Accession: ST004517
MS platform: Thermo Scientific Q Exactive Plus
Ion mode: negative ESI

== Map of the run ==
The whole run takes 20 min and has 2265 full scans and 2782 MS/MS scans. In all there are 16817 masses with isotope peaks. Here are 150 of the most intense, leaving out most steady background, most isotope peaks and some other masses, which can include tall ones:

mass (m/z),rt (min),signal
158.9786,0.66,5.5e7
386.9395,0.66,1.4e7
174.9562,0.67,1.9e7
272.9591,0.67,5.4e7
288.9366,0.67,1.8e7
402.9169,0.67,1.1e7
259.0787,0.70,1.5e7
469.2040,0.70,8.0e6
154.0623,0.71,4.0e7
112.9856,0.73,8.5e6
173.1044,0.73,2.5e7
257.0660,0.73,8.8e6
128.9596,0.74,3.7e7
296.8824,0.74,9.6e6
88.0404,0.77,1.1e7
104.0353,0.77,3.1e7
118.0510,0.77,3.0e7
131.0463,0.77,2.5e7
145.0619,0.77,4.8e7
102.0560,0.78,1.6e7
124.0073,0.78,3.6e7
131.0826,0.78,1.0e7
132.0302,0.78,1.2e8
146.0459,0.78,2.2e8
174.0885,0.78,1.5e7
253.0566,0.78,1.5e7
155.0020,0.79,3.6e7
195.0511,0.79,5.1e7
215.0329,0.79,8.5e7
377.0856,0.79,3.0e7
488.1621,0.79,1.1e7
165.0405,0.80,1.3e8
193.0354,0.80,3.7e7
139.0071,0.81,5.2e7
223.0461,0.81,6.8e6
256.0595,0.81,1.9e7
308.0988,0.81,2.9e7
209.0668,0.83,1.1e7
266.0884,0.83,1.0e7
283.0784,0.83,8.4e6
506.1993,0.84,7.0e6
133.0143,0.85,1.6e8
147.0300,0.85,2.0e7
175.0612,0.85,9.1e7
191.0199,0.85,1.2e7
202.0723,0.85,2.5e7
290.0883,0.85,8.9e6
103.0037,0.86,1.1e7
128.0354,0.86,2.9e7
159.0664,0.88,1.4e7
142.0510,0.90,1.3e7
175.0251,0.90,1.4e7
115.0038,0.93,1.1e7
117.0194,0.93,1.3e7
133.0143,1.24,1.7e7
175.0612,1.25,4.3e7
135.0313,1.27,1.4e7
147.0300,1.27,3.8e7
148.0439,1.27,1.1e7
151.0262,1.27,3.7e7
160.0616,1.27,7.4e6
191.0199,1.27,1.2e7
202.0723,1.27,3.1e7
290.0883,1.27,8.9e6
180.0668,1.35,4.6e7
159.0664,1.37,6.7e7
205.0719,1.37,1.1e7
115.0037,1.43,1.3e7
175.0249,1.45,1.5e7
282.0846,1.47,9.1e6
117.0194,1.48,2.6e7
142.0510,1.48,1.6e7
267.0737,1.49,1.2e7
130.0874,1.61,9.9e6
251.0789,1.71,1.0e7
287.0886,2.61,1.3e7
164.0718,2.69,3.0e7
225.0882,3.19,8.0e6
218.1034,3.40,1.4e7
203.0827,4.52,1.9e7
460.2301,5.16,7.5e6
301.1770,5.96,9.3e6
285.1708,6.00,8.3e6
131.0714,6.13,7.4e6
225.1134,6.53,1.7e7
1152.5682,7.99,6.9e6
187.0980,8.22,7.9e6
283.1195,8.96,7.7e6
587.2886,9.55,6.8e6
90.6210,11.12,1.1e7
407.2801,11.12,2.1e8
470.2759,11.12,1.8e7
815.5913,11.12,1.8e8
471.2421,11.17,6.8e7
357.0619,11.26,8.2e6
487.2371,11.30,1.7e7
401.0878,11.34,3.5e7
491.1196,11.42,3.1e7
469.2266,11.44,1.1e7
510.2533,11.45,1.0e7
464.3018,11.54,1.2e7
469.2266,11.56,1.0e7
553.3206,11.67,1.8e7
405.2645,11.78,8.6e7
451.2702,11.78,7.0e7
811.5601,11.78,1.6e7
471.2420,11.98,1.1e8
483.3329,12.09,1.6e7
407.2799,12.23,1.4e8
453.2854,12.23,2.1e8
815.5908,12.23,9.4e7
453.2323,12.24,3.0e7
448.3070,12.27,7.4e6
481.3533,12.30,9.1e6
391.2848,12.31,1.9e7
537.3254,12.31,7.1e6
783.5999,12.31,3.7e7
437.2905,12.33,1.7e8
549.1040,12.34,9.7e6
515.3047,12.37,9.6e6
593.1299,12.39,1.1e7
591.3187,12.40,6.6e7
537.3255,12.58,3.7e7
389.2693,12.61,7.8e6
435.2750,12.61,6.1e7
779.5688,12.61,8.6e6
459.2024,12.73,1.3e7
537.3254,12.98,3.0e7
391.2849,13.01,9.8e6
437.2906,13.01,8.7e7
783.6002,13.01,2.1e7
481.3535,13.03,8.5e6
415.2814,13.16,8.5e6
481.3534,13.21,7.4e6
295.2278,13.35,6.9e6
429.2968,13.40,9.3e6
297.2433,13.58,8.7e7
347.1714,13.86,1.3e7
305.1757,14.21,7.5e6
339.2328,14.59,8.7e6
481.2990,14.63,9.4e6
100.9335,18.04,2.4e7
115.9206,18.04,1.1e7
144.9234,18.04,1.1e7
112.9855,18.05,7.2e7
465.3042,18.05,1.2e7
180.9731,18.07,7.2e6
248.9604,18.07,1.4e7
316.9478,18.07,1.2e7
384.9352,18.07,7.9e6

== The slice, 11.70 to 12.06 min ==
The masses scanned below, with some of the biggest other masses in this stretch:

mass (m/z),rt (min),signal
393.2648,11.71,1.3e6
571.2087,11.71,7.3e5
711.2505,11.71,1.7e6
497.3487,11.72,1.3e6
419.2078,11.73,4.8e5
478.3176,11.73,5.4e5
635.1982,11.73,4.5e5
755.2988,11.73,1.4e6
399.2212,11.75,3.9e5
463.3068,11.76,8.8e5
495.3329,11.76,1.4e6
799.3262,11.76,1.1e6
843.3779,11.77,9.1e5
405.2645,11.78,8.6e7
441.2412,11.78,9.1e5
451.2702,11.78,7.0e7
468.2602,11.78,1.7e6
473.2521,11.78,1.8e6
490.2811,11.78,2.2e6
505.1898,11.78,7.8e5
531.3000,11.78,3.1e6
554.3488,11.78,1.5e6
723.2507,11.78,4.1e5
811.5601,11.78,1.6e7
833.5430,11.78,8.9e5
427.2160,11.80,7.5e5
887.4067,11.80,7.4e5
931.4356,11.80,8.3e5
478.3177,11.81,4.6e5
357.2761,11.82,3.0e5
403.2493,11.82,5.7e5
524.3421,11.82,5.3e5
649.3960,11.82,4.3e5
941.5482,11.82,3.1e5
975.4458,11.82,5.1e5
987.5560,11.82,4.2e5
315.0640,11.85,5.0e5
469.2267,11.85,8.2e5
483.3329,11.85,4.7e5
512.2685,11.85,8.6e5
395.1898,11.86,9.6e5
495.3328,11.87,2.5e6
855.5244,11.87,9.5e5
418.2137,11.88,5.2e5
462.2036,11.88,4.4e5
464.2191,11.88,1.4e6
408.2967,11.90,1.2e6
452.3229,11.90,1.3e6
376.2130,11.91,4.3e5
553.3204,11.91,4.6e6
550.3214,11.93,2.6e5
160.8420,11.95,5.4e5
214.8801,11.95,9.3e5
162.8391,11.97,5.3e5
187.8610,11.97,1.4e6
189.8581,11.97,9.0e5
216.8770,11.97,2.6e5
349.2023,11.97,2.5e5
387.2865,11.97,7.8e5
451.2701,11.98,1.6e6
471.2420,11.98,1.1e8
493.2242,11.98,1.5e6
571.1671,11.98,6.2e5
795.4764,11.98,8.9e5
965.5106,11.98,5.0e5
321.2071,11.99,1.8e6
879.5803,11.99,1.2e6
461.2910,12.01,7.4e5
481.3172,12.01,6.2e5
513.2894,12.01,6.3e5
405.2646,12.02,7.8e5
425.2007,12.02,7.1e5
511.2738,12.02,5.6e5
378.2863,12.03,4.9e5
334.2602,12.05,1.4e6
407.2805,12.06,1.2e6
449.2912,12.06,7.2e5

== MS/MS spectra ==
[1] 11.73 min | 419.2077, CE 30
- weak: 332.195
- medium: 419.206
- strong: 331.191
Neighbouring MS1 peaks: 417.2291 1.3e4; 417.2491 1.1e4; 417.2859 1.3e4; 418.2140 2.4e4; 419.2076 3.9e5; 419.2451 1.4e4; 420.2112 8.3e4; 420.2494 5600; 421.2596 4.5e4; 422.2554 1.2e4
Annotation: C23H31O7-; most likely C23H32O7 as [M-H]-. No structure assigned. Confidence 0.78.
Peak formulas, by exact mass:
  331.191: C20H27O4-
  419.206: C23H31O7- precursor

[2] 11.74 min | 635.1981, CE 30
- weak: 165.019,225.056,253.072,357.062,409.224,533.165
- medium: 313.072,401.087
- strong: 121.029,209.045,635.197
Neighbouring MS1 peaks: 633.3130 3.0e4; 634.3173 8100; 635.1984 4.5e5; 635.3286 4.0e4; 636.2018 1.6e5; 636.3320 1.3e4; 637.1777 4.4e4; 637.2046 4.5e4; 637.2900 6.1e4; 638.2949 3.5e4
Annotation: C30H35O15-; most likely C30H36O15 as [M-H]-. No structure assigned. Confidence 0.73.
Peak formulas, by exact mass:
  121.029: C7H5O2-
  165.019: C8H5O4-
  209.045: C10H9O5-
  225.056: C14H9O3-
  253.072: C12H13O6-
  313.072: C17H13O6-
  401.087: C20H17O9-
  533.165: C26H29O12-
  635.197: C30H35O15- precursor

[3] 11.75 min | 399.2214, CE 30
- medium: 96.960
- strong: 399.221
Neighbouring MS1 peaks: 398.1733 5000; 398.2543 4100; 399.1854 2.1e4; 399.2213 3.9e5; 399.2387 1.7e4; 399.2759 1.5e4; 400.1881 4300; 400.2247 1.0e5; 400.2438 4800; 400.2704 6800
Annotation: C21H35O5S-; most likely C21H36O5S as [M-H]-. No structure assigned. Confidence 0.87.
Candidates for C21H36O5S [M-H]-, with the chance of each:
  CC(O)C1CCC2C3CCC4CC(OS(=O)(=O)O)CCC4(C)C3CCC12C 0.40
  CC(OS(=O)(=O)O)C1CCC2C3CCC4CC(O)CCC4(C)C3CCC12C 0.12
  CC12CCCCC1CCC1C2CCC2(C)C(CC(O)OS(=O)(=O)O)CCC12 0.11
  not listed 0.37
Peak formulas, by exact mass:
  96.960: HO4S-
  399.221: C21H35O5S- precursor

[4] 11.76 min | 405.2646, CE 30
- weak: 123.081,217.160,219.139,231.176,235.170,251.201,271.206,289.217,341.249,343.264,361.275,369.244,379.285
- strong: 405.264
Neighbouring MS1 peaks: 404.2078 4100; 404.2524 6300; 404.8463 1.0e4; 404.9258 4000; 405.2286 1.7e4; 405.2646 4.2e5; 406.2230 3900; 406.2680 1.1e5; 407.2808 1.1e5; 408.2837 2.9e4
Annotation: Ion formula C24H37O5-; adduct and structure open. Confidence 1.00.
Peak formulas, by exact mass:
  123.081: C8H11O-
  217.160: C15H21O-
  219.139: C14H19O2-
  231.176: C16H23O-
  235.170: C15H23O2-
  251.201: C16H27O2-
  271.206: C19H27O-
  289.217: C19H29O2-
  341.249: C23H33O2-
  343.264: C23H35O2-
  361.275: C23H37O3-
  369.244: C24H33O3-
  405.264: C24H37O5- precursor

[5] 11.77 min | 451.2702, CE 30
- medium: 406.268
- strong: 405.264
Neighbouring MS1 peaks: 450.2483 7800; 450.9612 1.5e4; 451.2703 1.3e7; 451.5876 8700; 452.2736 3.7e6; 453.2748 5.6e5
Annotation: Appears at about the same time as scan 4, and the two masses fit one molecule, C24H38O5, as [M-H]- there and [M+HCOO]- here. The ion is then C25H39O7-.
Peak formulas, by exact mass:
  405.264: C24H37O5-

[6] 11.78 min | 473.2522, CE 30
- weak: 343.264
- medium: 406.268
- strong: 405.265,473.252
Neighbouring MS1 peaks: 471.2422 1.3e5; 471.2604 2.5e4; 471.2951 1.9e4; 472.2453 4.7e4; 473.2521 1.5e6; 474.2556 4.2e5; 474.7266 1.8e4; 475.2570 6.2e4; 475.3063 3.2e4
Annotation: Appears at about the same time as scan 4, and together they fit one molecule, C24H38O5, as [M-H]- there and [M-H+HCOONa]- here. That would make the ion C25H38NaO7-.
Peak formulas, by exact mass:
  343.264: C23H35O2-
  405.265: C24H37O5-
  473.252: C25H38NaO7- precursor

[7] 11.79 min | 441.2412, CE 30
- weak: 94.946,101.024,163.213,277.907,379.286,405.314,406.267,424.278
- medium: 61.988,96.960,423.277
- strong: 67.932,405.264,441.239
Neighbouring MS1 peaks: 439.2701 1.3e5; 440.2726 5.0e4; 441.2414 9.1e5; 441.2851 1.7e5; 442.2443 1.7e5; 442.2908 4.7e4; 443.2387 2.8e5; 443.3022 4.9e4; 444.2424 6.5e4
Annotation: Elutes with scan 4, and together they fit one molecule, C24H38O5, as [M-H]- there and [M+Cl]- here. That would make the ion C24H38ClO5-.
Peak formulas, by exact mass:
  101.024: C4H5O3-
  405.264: C24H37O5-
  441.239: C24H38ClO5- precursor

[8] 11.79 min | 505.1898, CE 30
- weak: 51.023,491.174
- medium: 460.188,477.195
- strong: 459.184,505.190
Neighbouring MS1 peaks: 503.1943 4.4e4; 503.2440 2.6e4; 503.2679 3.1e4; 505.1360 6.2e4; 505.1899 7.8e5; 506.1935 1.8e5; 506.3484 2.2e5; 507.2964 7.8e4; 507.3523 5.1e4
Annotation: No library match. Ranked ion formulas (unconfirmed): C27H26FN4O5- 0.16. Losses from the precursor: CO to 477.195, CH2O2 to 459.184.

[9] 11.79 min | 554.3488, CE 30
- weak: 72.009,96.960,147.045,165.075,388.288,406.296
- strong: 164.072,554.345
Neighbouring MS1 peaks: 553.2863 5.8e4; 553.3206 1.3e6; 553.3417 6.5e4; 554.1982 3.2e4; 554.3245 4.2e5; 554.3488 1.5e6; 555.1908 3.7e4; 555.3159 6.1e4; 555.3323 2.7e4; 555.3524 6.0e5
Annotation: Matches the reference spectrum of Phe-CA. Formula C33H49NO6, ion [M-H]-, structure CC(CCC(=O)NC(Cc1ccccc1)C(=O)O)C1CCC2C3C(O)CC4CC(O)CCC4(C)C3CC(O)C12C. The spectrum does not separate it from Phe-gMCA (CC(CCC(=O)NC(Cc1ccccc1)C(=O)O)C1CCC2C3C(O)C(O)C4CC(O)CCC4(C)C3CCC12C).
Peak formulas, by exact mass:
  147.045: C9H7O2-
  164.072: C9H10NO2-
  406.296: C24H40NO4-
  554.345: C33H48NO6- precursor

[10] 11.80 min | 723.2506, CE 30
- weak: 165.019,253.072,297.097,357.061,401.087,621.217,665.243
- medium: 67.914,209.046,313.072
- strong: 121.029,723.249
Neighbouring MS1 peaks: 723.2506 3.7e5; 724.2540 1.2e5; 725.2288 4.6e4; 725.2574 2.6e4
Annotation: C34H43O17-; most likely C34H44O17 as [M-H]-. No structure assigned. Confidence 0.74.
Peak formulas, by exact mass:
  121.029: C7H5O2-
  165.019: C8H5O4-
  209.046: C10H9O5-
  253.072: C12H13O6-
  297.097: C14H17O7-
  313.072: C17H13O6-
  401.087: C20H17O9-
  665.243: C32H41O15-
  723.249: C34H43O17- precursor

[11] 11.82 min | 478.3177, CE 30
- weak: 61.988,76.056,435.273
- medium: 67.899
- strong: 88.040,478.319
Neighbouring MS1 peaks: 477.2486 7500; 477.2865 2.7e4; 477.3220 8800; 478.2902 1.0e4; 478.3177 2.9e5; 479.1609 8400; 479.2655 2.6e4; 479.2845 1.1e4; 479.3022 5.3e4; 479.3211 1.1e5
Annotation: C27H44NO6-; most likely C27H45NO6 as [M-H]-. No structure assigned. Confidence 0.73.
Candidates for C27H45NO6 [M-H]-, with the chance of each:
  Cholylsarcosine, CC(CCC(=O)N(C)CC(=O)O)C1CCC2C3C(O)CC4CC(O)CCC4(C)C3CC(O)C12C 0.28
  Ala-CA, CC(NC(=O)CCC(C)C1CCC2C3C(O)CC4CC(O)CCC4(C)C3CC(O)C12C)C(=O)O 0.13
  CNCC(=O)OC1CCC2(C)C(C1)CC(O)C1C2CC(O)C2(C)C(C(C)CCC(=O)O)CCC12 0.04
  Ala-aMCA, CC(NC(=O)CCC(C)C1CCC2C3C(O)C(O)C4CC(O)CCC4(C)C3CCC12C)C(=O)O (in silico) 0.03
  not listed 0.52
Peak formulas, by exact mass:
  88.040: C3H6NO2-
  478.319: C27H44NO6- precursor

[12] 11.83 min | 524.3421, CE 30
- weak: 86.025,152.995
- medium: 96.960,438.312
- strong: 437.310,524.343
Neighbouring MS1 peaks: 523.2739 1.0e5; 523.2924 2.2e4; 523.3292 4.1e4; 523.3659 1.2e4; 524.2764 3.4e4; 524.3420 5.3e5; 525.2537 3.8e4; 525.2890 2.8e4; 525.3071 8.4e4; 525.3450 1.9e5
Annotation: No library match. Ranked ion formulas (unconfirmed): C29H50NO5S- 0.72. Top candidate: [M-H]- of C29H51NO5S. Under C29H50NO5S-: fragments: 437.310 C26H45O3S-, 96.960 HO4S-, 86.025 C3H4NO2-.

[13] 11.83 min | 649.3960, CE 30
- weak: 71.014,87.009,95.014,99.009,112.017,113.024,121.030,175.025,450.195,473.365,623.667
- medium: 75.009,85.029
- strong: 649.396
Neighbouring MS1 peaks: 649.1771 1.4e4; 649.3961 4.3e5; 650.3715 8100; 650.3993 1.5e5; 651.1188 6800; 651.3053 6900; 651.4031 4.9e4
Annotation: C36H57O10-; most likely C36H58O10 as [M-H]-. No structure assigned. Confidence 0.95.
Peak formulas, by exact mass:
  71.014: C3H3O2-
  75.009: C2H3O3-
  85.029: C4H5O2-
  87.009: C3H3O3-
  95.014: C5H3O2-
  99.009: C4H3O3-
  112.017: C5H4O3-•
  113.024: C5H5O3-
  121.030: C7H5O2-
  175.025: C6H7O6-
  473.365: C30H49O4-
  649.396: C36H57O10- precursor

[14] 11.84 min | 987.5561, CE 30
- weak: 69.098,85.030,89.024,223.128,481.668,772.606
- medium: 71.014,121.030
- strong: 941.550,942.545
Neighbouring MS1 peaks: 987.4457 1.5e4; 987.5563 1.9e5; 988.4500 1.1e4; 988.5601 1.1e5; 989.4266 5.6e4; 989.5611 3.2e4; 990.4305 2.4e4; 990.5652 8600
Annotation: Ion formula C50H83O19-; adduct and structure open. Another ion of the same compound would help confirm this. Confidence 0.91.
Peak formulas, by exact mass:
  71.014: C3H3O2-
  85.030: C4H5O2-
  89.024: C3H5O3-
  121.030: C7H5O2-
  941.550: C49H81O17-

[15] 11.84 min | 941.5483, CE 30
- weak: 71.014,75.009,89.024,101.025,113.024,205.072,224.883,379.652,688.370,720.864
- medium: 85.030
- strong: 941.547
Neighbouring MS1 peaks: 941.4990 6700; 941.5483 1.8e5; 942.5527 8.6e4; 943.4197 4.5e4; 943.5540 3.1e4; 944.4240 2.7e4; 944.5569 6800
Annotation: Appears at about the same time as scan 14, which has this ion among its fragments, so it may be a piece formed before the scan. From this scan alone: Best ion formula, uncertain: C49H81O17-. Confidence 0.77.
Candidates for C49H82O17 [M-H]-, with the chance of each:
  CC1OC(OC2C(COC3OC(CO)C(O)C(O)C3O)OC(CC3CCC4(C)C(CCC5(C)C4C(O)C=C4C6CC(C)(C)CCC6(CO)C(O)CC45C)C3(C)C)C(O)C2O)C(O)C(O)C1O 0.10
  not listed 0.90
Peak formulas, by exact mass:
  71.014: C3H3O2-
  75.009: C2H3O3-
  85.030: C4H5O2-
  89.024: C3H5O3-
  101.025: C4H5O3-
  113.024: C5H5O3-
  205.072: C8H13O6-
  941.547: C49H81O17- precursor

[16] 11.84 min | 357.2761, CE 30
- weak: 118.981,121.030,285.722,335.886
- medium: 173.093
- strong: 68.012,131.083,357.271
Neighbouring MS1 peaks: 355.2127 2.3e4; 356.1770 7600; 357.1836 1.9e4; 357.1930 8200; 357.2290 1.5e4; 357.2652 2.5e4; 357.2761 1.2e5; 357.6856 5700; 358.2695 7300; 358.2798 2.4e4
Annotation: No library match. No formula scored well.

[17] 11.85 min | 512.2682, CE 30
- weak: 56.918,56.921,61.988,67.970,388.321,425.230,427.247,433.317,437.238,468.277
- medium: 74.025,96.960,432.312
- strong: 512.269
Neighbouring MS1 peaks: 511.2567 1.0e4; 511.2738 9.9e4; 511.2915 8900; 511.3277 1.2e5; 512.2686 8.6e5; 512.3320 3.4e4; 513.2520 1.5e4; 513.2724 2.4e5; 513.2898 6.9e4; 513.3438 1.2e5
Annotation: C26H43NO7S, seen as [M-H]-; assigned to Sulfoglycolithocholic acid, CC(CCC(=O)NCC(=O)O)C1CCC2C3CCC4CC(OS(=O)(=O)O)CCC4(C)C3CCC12C. Confidence 0.94.
Candidates for C26H43NO7S [M-H]-, with the chance of each:
  Sulfoglycolithocholic acid, CC(CCC(=O)NCC(=O)O)C1CCC2C3CCC4CC(OS(=O)(=O)O)CCC4(C)C3CCC12C 0.94
  not listed 0.06
Peak formulas, by exact mass:
  74.025: C2H4NO2- glycinate
  96.960: HO4S- hydrogen sulfate
  432.312: C26H42NO4-
  512.269: C26H42NO7S- precursor

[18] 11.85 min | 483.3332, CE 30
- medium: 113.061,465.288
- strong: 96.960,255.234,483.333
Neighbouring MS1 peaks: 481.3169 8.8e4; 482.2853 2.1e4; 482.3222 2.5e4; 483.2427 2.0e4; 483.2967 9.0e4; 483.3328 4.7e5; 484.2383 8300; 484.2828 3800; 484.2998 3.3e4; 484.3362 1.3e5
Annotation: Ion formula C27H47O7-; adduct and structure open. Confidence 0.90.
Peak formulas, by exact mass:
  113.061: C6H9O2-
  255.234: C16H31O2-
  483.333: C27H47O7- precursor

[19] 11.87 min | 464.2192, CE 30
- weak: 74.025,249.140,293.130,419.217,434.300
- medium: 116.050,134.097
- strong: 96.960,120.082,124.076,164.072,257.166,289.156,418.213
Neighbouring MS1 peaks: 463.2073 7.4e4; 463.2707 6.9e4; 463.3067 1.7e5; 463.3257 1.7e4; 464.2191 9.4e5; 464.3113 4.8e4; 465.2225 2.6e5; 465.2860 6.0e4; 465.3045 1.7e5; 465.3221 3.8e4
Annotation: Ion formula C26H30N3O5-; adduct and structure open. Confidence 0.94.
Peak formulas, by exact mass:
  74.025: C2H4NO2-
  116.050: C8H6N-
  120.082: C8H10N-
  124.076: C7H10NO-
  134.097: C9H12N-
  164.072: C9H10NO2-
  249.140: C17H17N2-
  257.166: C16H21N2O-
  289.156: C16H21N2O3-
  293.130: C18H17N2O2-
  418.213: C25H28N3O3-

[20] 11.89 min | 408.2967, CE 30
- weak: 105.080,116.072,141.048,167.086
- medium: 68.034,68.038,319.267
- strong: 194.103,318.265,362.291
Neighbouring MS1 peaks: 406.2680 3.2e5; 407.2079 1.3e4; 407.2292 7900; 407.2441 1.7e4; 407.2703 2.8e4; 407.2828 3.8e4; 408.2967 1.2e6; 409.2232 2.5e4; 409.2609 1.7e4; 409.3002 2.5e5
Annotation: Best ion formula, uncertain: C20H42NO7-. A better scan would help confirm this. Confidence 0.72.
Peak formulas, by exact mass:
  116.072: C5H10NO2-
  167.086: C13H11-
  194.103: C7H16NO5-
  318.265: C17H36NO4-
  362.291: C19H40NO5-

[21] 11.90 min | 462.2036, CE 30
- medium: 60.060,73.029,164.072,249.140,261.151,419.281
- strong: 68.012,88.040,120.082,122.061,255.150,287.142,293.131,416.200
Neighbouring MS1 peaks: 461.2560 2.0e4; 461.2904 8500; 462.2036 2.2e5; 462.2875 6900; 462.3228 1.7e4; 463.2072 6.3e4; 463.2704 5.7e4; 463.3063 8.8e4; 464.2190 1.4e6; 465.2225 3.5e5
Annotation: Best ion formula, uncertain: C26H28N3O5-. Confidence 0.70.
Peak formulas, by exact mass:
  73.029: C3H5O2-
  88.040: C3H6NO2-
  120.082: C8H10N-
  122.061: C7H8NO-
  164.072: C9H10NO2-
  249.140: C17H17N2-
  255.150: C16H19N2O-
  287.142: C19H17N3-•

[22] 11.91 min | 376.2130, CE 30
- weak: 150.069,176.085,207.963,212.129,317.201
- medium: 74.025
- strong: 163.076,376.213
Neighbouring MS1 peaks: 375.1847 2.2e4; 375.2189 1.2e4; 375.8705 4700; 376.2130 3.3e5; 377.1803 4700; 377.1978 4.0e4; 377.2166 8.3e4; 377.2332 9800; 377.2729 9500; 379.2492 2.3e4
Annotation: Best ion formula, uncertain: C21H30NO5-. Confidence 0.77.
Candidates for C21H31NO5 [M-H]-, with the chance of each:
  CCc1c(OC)cc(C2CN(C)C(=O)C2C(C(=O)O)C(C)(C)C)cc1OC 0.14
  not listed 0.86
Peak formulas, by exact mass:
  74.025: C2H4NO2-
  163.076: C10H11O2-
  212.129: C11H18NO3-
  376.213: C21H30NO5- precursor

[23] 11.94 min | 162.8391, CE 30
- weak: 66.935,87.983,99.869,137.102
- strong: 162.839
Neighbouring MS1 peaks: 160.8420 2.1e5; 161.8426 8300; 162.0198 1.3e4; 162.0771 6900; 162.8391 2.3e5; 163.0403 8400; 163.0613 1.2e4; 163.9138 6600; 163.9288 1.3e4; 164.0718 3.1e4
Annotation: Reads as inorganic or metal-containing ion. Confidence 0.65.

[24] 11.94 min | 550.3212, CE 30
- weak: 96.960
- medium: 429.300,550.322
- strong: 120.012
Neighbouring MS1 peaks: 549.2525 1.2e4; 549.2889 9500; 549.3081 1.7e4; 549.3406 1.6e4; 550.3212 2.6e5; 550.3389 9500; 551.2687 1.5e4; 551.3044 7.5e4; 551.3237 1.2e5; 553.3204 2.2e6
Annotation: C30H48NO6S-; most likely C30H49NO6S as [M-H]-. No structure assigned. Confidence 0.85.
Candidates for C30H49NO6S [M-H]-, with the chance of each:
  CC(CCC(SCC(N)C(=O)O)C(C)C(=O)O)C1CCC2C3C(=O)CC4CC(O)CCC4(C)C3CCC12C (in silico) 0.08
  CC(CCCC(C)C1CCC2C3C(O)CC4CC(=O)CC(SCC(N)C(=O)O)C4(C)C3CCC12C)C(=O)O (in silico) 0.03
  not listed 0.89
Peak formulas, by exact mass:
  120.012: C3H6NO2S-
  429.300: C27H41O4-
  550.322: C30H48NO6S- precursor

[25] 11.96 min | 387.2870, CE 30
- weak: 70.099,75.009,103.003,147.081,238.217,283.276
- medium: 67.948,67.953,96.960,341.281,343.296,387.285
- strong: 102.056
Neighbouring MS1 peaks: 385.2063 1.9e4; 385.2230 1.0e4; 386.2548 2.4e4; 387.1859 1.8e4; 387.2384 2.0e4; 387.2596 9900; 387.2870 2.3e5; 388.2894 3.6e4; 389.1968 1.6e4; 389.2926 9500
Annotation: Best ion formula, uncertain: C20H39N2O5-. Confidence 0.66.
Peak formulas, by exact mass:
  75.009: C2H3O3-
  102.056: C4H8NO2-
  103.003: C3H3O4-
  147.081: C10H11O-
  238.217: C15H28NO-
  283.276: C17H35N2O-
  341.281: C19H37N2O3-
  343.296: C19H39N2O3-
  387.285: C20H39N2O5- precursor

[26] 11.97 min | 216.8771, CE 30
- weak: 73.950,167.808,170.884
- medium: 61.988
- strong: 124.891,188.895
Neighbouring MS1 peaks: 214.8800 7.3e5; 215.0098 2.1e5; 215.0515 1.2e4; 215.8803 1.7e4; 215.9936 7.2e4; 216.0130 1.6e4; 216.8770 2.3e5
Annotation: Reads as inorganic or metal-containing ion. Confidence 0.80.

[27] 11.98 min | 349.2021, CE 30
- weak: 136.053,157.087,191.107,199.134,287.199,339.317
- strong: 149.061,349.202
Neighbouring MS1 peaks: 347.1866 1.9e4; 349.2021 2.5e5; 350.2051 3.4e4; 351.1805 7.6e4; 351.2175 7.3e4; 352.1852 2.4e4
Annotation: C20H29O5-; most likely C20H30O5 as [M-H]-. No structure assigned. Confidence 0.99.
Candidates for C20H30O5 [M-H]-, with the chance of each:
  Cc1c(O)cc2c(c1C)OC(C)(C(O)CCC(C)CCC(=O)O)CC2 (in silico) 0.11
  not listed 0.89
Peak formulas, by exact mass:
  149.061: C9H9O2-
  157.087: C8H13O3-
  191.107: C12H15O2-
  199.134: C11H19O3-
  349.202: C20H29O5- precursor

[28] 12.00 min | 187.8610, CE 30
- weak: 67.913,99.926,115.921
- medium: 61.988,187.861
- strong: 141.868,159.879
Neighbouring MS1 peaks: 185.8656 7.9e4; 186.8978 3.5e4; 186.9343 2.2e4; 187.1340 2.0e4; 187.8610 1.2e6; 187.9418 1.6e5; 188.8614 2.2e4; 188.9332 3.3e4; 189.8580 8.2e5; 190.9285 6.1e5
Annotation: Reads as inorganic or metal-containing ion. Confidence 0.80.

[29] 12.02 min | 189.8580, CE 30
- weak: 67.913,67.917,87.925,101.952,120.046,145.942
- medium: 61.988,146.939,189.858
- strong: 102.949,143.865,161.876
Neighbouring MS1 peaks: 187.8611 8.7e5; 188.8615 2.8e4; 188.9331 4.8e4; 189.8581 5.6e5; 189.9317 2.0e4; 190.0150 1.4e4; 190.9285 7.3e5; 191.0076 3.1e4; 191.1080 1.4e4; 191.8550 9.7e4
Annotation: Reads as inorganic or metal-containing ion. Confidence 0.80.

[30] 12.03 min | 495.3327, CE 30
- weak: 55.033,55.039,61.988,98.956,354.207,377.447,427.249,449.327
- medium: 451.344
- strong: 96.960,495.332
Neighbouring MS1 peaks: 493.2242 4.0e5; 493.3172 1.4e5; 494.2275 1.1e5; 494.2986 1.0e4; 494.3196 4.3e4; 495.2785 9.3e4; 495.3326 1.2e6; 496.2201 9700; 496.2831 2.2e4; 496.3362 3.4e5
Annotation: Best ion formula, uncertain: C28H47O7-.

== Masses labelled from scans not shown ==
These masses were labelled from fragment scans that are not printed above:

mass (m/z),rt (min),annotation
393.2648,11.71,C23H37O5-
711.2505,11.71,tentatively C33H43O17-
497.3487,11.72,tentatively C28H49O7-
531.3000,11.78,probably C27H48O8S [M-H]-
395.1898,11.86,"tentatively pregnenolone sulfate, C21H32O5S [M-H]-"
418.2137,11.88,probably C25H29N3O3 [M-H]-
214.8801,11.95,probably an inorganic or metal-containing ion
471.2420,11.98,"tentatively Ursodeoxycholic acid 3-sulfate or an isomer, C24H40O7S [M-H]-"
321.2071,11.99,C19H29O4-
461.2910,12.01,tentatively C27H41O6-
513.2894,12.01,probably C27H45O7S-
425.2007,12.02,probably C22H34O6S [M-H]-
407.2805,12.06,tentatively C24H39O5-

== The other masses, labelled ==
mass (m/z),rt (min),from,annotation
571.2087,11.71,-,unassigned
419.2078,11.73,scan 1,probably C23H32O7 [M-H]-
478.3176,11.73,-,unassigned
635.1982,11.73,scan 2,probably C30H36O15 [M-H]-
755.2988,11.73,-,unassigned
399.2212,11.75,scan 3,probably C21H36O5S [M-H]-
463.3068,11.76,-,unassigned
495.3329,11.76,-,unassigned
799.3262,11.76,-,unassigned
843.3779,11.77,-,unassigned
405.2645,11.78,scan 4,"C24H37O5-, which with 451.2702, 441.2412, 468.2602 and 473.2521 fits [M-H]- of C24H38O5"
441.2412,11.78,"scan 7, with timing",probably [M+Cl]- of the molecule that gives 405.2645 (C24H38O5)
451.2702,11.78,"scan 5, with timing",probably [M+HCOO]- of the molecule that gives 405.2645 (C24H38O5)
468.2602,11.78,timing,probably [M+NO3]- of the molecule that gives 405.2645 (C24H38O5)
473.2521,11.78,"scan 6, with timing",probably [M-H+HCOONa]- of the molecule that gives 405.2645 (C24H38O5)
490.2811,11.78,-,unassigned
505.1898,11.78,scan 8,unassigned
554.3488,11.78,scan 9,"putatively Phe-CA or an isomer, C33H49NO6 [M-H]-"
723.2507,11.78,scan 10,probably C34H44O17 [M-H]-
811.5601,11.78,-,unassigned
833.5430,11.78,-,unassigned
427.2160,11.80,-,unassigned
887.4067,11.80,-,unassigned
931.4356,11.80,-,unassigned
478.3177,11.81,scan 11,probably C27H45NO6 [M-H]-
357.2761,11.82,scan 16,unassigned
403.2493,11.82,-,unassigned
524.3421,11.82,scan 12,unassigned
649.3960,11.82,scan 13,probably C36H58O10 [M-H]-
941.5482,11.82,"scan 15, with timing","C49H81O17-, probably an in-source fragment of the molecule that gives 987.5560 (C50H83O19-)"
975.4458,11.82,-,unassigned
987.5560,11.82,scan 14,probably C50H83O19-
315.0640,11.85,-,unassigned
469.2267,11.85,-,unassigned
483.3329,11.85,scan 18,C27H47O7-
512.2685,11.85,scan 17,"Sulfoglycolithocholic acid, C26H43NO7S [M-H]-"
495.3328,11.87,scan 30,tentatively C28H47O7-
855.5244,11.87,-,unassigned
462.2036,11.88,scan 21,tentatively C26H28N3O5-
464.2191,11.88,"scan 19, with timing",probably [M+HCOO]- of the molecule that gives 418.2137 (C25H29N3O3)
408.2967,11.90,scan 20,tentatively C20H42NO7-
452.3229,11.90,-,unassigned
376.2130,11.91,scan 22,tentatively C21H30NO5-
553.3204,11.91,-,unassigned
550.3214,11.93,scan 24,probably C30H49NO6S [M-H]-
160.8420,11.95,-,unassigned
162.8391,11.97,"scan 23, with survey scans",probably an isotope peak of 160.8420
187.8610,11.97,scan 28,probably an inorganic or metal-containing ion
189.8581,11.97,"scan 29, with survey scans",probably an isotope peak of 187.8610
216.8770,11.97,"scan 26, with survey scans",probably an isotope peak of 214.8801
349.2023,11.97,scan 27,probably C20H30O5 [M-H]-
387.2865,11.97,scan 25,tentatively C20H39N2O5-
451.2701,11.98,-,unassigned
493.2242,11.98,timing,probably [M+Na-2H]- of the molecule that gives 471.2420 (tentatively Ursodeoxycholic acid 3-sulfate or an isomer)
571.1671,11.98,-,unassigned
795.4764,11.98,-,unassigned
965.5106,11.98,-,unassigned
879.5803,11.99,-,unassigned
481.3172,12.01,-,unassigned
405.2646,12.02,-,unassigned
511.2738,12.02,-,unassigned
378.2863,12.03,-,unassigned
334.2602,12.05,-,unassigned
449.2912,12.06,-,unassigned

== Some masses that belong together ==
- At 11.78 min, 5 masses probably come from one molecule, C24H38O5: 405.2645 [M-H]-, 451.2702 [M+HCOO]-, 441.2412 [M+Cl]-, 468.2602 [M+NO3]- and 473.2521 [M-H+HCOONa]-.
- At 11.88 min, 2 masses probably come from one molecule, C25H29N3O3: 418.2137 [M-H]- and 464.2191 [M+HCOO]-.
- At 11.98 min, 2 masses probably come from one molecule, tentatively Ursodeoxycholic acid 3-sulfate or an isomer (C24H40O7S): 471.2420 [M-H]- and 493.2242 [M+Na-2H]-.